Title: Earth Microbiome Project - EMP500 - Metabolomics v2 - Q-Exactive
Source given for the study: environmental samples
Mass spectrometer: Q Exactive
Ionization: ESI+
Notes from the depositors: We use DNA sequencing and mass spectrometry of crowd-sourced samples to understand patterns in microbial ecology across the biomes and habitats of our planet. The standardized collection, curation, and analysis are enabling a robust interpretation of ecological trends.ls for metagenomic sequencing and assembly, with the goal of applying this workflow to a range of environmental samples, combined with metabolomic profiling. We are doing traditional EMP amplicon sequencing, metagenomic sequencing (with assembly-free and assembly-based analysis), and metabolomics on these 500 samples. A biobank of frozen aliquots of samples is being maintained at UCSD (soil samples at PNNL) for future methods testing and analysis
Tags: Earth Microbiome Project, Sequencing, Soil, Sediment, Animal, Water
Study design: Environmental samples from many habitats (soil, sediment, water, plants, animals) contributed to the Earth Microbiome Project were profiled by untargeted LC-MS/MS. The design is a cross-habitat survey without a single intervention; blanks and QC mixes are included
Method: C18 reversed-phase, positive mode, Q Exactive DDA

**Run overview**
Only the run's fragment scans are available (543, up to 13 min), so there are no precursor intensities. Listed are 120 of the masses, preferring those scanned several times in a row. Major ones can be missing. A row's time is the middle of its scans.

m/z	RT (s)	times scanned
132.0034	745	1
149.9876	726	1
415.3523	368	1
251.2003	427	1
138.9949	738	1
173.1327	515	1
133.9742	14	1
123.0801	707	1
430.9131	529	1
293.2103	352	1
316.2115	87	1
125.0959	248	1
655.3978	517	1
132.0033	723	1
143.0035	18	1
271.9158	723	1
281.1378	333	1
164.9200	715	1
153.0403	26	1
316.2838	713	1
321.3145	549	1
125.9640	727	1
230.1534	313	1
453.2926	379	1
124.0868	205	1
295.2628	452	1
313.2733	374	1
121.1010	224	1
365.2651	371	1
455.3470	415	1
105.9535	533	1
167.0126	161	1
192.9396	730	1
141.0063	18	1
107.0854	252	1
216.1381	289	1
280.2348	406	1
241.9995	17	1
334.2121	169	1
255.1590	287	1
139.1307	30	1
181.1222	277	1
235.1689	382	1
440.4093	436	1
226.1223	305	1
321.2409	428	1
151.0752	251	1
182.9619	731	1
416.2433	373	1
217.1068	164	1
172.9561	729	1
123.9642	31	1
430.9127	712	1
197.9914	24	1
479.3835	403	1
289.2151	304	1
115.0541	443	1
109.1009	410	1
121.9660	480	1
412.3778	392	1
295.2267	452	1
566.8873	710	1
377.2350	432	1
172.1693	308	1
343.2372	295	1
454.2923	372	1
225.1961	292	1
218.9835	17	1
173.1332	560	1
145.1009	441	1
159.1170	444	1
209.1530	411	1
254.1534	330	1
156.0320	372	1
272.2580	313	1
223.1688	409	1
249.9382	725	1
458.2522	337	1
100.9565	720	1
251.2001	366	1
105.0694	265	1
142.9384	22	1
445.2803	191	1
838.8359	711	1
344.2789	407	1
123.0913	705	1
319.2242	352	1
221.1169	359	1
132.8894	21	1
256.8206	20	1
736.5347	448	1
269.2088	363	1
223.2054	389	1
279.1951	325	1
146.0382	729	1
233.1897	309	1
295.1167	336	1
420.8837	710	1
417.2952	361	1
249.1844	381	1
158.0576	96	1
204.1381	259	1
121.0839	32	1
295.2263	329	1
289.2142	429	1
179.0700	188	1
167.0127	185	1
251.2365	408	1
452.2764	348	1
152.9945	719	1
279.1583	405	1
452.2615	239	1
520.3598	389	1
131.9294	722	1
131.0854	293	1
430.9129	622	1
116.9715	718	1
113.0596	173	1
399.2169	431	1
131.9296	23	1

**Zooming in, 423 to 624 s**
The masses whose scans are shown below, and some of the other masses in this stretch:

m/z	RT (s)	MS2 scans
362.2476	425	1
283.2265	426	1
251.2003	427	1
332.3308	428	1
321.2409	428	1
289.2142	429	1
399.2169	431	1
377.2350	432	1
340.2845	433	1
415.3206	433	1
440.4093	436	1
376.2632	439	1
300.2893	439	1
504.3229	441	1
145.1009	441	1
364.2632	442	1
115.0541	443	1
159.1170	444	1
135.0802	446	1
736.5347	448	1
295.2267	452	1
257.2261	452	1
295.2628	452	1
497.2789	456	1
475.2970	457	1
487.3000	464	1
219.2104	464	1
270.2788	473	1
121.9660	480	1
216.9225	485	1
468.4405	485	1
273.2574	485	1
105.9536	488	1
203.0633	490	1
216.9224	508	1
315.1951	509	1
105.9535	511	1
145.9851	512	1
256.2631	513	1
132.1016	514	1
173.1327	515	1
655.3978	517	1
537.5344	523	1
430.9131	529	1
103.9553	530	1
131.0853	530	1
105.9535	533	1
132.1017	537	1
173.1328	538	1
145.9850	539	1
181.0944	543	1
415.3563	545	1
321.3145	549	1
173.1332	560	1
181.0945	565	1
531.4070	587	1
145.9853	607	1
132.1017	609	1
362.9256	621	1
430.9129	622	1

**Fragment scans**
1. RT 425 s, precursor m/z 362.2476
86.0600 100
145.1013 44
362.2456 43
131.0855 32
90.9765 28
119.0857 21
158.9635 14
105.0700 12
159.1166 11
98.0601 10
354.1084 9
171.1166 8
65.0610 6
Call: Candidate ion formulas, none certain: C25H32NO+, score 0.87. Top candidate: [M+H]+ of C25H31NO. If C25H32NO+: peaks explained: 145.1013 C11H13+, 86.0600 C4H8NO+.

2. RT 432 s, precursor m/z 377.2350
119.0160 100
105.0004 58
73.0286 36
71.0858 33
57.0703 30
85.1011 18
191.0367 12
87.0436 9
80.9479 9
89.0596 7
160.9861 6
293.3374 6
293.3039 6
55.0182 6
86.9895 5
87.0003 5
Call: Likely formula C19H36O5S ([M+H]+, ion C19H37O5S+). Confidence 0.88. Class: Carboxylic acids and derivatives.

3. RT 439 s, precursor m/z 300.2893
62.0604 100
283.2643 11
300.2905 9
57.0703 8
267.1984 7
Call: Assigned ions: 62.0604 C2H8NO+, 57.0703 C4H9+. [M+H]+ of C18H37NO2; probably Palmitoylethanolamide, CCCCCCCCCCCCCCCC(=O)NCCO or a near isomer. Confidence 0.75.
Ranked candidates for C18H37NO2 [M+H]+: Palmitoylethanolamide, CCCCCCCCCCCCCCCC(=O)NCCO 0.21; none of these 0.79

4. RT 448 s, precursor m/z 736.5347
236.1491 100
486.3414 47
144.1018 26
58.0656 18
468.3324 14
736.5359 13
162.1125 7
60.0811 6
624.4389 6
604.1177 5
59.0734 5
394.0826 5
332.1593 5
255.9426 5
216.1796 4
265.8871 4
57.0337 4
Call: Candidate ion formulas, none certain: C42H74NO9+, score 0.77. Top candidate: [M+H]+ of C42H73NO9. If C42H74NO9+: fragments: 486.3414 C26H48NO7+, 236.1491 C10H22NO5+.

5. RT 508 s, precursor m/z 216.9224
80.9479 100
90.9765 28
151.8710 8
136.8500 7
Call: Reads as inorganic or metal-containing ion. Confidence 0.65.

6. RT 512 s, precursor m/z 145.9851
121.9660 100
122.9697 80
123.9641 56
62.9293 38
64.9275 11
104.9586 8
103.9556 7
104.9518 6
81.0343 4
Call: Reads as inorganic or metal-containing ion. Confidence 0.80.

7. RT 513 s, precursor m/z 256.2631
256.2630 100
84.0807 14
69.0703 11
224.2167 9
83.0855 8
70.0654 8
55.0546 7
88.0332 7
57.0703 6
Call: Fragments: 84.0807 C5H10N+, 83.0855 C6H11+, 69.0703 C5H9+. Likely formula C16H33NO ([M+H]+, ion C16H34NO+). Confidence 0.83.

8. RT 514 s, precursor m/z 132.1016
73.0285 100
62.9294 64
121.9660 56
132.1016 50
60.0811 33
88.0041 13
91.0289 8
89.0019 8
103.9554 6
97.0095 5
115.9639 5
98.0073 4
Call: Fragment formulas: 73.0285 C3H5O2+, 60.0811 C3H10N+. Likely formula C6H14NO2 ([M]+, ion C6H14NO2+). Confidence 0.80. Class: Organonitrogen compounds.
Ranked candidates: 2-formyloxyethyl(trimethyl)azanium, C[N+](C)(C)CCOC=O as [M]+ 0.26; Beta-alanine betaine, C[N+](C)(C)CCC(=O)[O-] as [M+H]+ 0.11; none of these 0.63

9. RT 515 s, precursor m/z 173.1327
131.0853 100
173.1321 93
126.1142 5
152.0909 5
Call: Ion formula probably C13H17+. Possibly formed in the source. Confidence 0.86.

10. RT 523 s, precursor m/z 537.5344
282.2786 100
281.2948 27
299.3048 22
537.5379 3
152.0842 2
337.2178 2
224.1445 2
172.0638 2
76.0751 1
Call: Fragment formulas: 299.3048 C18H39N2O+, 282.2786 C18H36NO+, 281.2948 C18H37N2+. [M+H]+ of C34H68N2O2; probably N-[2-(hexadecanoylamino)ethyl]hexadecanamide, CCCCCCCCCCCCCCCC(=O)NCCNC(=O)CCCCCCCCCCCCCCC or a near isomer. Confidence 0.73. Class: Fatty Acyls.

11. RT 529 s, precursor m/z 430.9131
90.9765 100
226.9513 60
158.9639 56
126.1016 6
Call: Reads as salt cluster ion. Confidence 0.84.

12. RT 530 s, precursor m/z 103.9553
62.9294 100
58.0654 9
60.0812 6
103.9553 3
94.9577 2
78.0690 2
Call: Not annotated.

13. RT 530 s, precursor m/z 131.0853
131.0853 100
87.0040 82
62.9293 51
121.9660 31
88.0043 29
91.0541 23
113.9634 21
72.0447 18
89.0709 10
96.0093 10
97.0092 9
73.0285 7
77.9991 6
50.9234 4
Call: Ion formula C10H11+; adduct and structure open. Possibly formed in the source. Much of the strong signal is not assigned to this ion.

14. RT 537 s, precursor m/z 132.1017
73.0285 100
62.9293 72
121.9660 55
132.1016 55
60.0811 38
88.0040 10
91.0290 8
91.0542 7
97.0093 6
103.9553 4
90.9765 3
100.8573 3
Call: Fragment formulas: 73.0285 C3H5O2+, 60.0811 C3H10N+. Likely formula C6H14NO2 ([M]+, ion C6H14NO2+). Confidence 0.80. Class: Organonitrogen compounds.
Ranked candidates: 2-formyloxyethyl(trimethyl)azanium, C[N+](C)(C)CCOC=O as [M]+ 0.26; Beta-alanine betaine, C[N+](C)(C)CCC(=O)[O-] as [M+H]+ 0.11; none of these 0.63

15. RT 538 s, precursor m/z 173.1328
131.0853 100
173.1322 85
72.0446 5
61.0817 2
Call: Ion formula probably C13H17+. This scan alone may not settle the call. Confidence 0.62.

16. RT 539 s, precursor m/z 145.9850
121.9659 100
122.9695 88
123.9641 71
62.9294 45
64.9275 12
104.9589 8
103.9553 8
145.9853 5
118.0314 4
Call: Reads as inorganic or metal-containing ion. Confidence 0.80.

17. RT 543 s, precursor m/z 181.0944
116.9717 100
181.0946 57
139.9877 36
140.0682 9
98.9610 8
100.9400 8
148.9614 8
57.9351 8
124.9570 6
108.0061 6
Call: Peaks explained: 140.0682 C5H11NNaO2+, 108.0061 C3H3NNaO2+. Ion formula probably C7H14N2NaO2+. Much of the strong signal is not assigned to this ion.

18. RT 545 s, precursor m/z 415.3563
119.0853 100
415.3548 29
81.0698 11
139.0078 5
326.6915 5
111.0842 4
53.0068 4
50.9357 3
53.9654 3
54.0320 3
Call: Assigned ions: 119.0853 C9H11+, 81.0698 C6H9+. Ion formula probably C28H47O2+. Confidence 0.84.
Ranked candidates for C28H46O2 [M+H]+: CC(=CCC1=CC(=O)C(C)=C(C)C1=O)CCCC(C)CCCC(C)CCCC(C)C 0.22; CC(=CCC1=C(C)C(=O)C(C)=CC1=O)CCCC(C)CCCC(C)CCCC(C)C 0.13; Cc1ccc(C)c(CCCCCCC2(C(=O)O)CC2)c1CCCCCCC(C)(C)C 0.12; CC(=CCC1=C(C)C(=O)C=C(C)C1=O)CCCC(C)CCCC(C)CCCC(C)C 0.10; Cc1cc(CCCCCCC(C)(C)C)c(CCCCCCC2(C(=O)O)CC2)cc1C 0.05; none of these 0.38

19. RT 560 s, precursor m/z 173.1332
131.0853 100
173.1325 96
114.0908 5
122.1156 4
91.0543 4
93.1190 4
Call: Losses from the precursor: C3H6 to 131.0853. Low-mass fragments fit 131.0853 C10H11+.

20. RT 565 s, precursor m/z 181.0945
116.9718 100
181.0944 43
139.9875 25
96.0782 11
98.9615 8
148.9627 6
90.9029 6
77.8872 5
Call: Ion formula probably C7H14N2NaO2+. Much of the strong signal is not assigned to this ion.

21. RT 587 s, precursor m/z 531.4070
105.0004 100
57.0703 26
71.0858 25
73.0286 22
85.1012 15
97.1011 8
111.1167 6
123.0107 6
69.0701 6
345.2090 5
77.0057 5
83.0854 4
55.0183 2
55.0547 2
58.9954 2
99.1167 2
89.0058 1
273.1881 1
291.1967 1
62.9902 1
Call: Fragments: 105.0004 C3H5O2S+, 71.0858 C5H11+, 57.0703 C4H9+. [M+H]+ of C30H58O5S; probably CCCCCCCCCCCCOC(=O)CCSCCC(=O)OCCCCCCC(O)CCCCC or a near isomer. Confidence 0.87. Class: Carboxylic acids and derivatives.

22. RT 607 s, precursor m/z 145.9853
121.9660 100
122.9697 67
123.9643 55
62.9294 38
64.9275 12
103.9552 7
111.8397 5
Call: Reads as inorganic or metal-containing ion. Confidence 0.80.

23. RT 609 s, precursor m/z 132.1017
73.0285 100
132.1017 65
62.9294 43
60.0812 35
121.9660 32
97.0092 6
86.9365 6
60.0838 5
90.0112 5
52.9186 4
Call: Peaks explained: 73.0285 C3H5O2+, 60.0812 C3H10N+. Likely formula C6H14NO2 ([M]+, ion C6H14NO2+). Confidence 0.79. Class: Organonitrogen compounds.
Ranked candidates: 2-formyloxyethyl(trimethyl)azanium, C[N+](C)(C)CCOC=O as [M]+ 0.26; Beta-alanine betaine, C[N+](C)(C)CCC(=O)[O-] as [M+H]+ 0.11; none of these 0.63

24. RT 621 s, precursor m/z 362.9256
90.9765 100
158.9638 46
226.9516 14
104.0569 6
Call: Reads as salt cluster ion. Confidence 0.94.

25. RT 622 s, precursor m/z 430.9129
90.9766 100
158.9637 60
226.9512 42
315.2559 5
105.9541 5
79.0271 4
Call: Reads as salt cluster ion. Confidence 0.84.

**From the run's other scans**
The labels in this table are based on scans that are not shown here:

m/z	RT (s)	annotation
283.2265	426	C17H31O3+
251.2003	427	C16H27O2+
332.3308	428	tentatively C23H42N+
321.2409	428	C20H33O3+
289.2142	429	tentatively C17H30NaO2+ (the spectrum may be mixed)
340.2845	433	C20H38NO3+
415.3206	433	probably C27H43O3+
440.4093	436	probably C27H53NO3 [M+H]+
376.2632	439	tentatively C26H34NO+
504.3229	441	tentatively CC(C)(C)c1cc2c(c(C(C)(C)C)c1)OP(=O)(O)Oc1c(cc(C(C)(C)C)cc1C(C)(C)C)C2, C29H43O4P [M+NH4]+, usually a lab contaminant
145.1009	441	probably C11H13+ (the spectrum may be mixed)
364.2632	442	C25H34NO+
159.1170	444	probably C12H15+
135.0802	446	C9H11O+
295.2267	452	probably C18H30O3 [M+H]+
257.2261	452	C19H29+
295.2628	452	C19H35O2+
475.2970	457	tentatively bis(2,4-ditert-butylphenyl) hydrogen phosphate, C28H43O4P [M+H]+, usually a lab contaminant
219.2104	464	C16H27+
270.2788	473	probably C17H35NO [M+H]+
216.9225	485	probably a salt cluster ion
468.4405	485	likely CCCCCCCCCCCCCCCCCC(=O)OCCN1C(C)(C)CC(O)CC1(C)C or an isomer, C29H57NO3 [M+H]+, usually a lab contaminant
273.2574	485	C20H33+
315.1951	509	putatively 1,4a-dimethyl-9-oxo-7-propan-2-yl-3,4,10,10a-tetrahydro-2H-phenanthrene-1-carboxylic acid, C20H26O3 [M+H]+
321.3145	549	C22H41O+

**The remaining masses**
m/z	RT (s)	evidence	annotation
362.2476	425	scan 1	not assigned
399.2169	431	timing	probably [M+Na]+ of the molecule that gives 377.2350 (C19H36O5S)
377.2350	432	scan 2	probably C19H36O5S [M+H]+
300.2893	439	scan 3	likely Palmitoylethanolamide or an isomer, C18H37NO2 [M+H]+
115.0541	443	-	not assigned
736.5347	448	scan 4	not assigned
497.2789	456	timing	probably [M+Na]+ of the molecule that gives 475.2970 (C28H43O4P), usually a lab contaminant
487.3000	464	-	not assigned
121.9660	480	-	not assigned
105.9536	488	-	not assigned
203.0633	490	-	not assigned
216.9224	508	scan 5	probably an inorganic or metal-containing ion
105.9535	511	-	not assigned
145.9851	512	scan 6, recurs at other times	probably an inorganic or metal-containing ion (perhaps background, or a peak's tail)
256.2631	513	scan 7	probably C16H33NO [M+H]+
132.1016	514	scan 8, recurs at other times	probably C6H14NO2 [M]+ (perhaps background, or a peak's tail)
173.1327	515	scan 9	tentatively C13H17+
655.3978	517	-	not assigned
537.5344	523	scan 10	likely N-[2-(hexadecanoylamino)ethyl]hexadecanamide or an isomer, C34H68N2O2 [M+H]+, usually a lab contaminant
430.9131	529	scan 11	probably a salt cluster ion
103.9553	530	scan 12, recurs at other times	not assigned (perhaps background, or a peak's tail)
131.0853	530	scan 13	probably C10H11+ (the spectrum may be mixed)
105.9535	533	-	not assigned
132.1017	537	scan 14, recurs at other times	probably C6H14NO2 [M]+ (perhaps background, or a peak's tail)
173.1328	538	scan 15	tentatively C13H17+
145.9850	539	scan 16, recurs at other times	probably an inorganic or metal-containing ion (perhaps background, or a peak's tail)
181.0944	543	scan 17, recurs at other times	tentatively C7H14N2NaO2+ (the spectrum may be mixed) (perhaps background, or a peak's tail)
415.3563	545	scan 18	tentatively C28H47O2+
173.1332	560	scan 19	not assigned
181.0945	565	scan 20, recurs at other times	tentatively C7H14N2NaO2+ (the spectrum may be mixed) (perhaps background, or a peak's tail)
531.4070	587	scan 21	likely CCCCCCCCCCCCOC(=O)CCSCCC(=O)OCCCCCCC(O)CCCCC or an isomer, C30H58O5S [M+H]+, usually a lab contaminant
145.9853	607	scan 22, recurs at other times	probably an inorganic or metal-containing ion (perhaps background, or a peak's tail)
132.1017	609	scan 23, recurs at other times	probably C6H14NO2 [M]+ (perhaps background, or a peak's tail)
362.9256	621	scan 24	probably a salt cluster ion
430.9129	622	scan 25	probably a salt cluster ion

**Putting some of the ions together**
- At 432 s, 2 masses probably come from one molecule, C19H36O5S: 377.2350 [M+H]+ and 399.2169 [M+Na]+.
- At 457 s, 2 masses probably come from one molecule, tentatively bis(2,4-ditert-butylphenyl) hydrogen phosphate (C28H43O4P), usually a lab contaminant: 475.2970 [M+H]+ and 497.2789 [M+Na]+.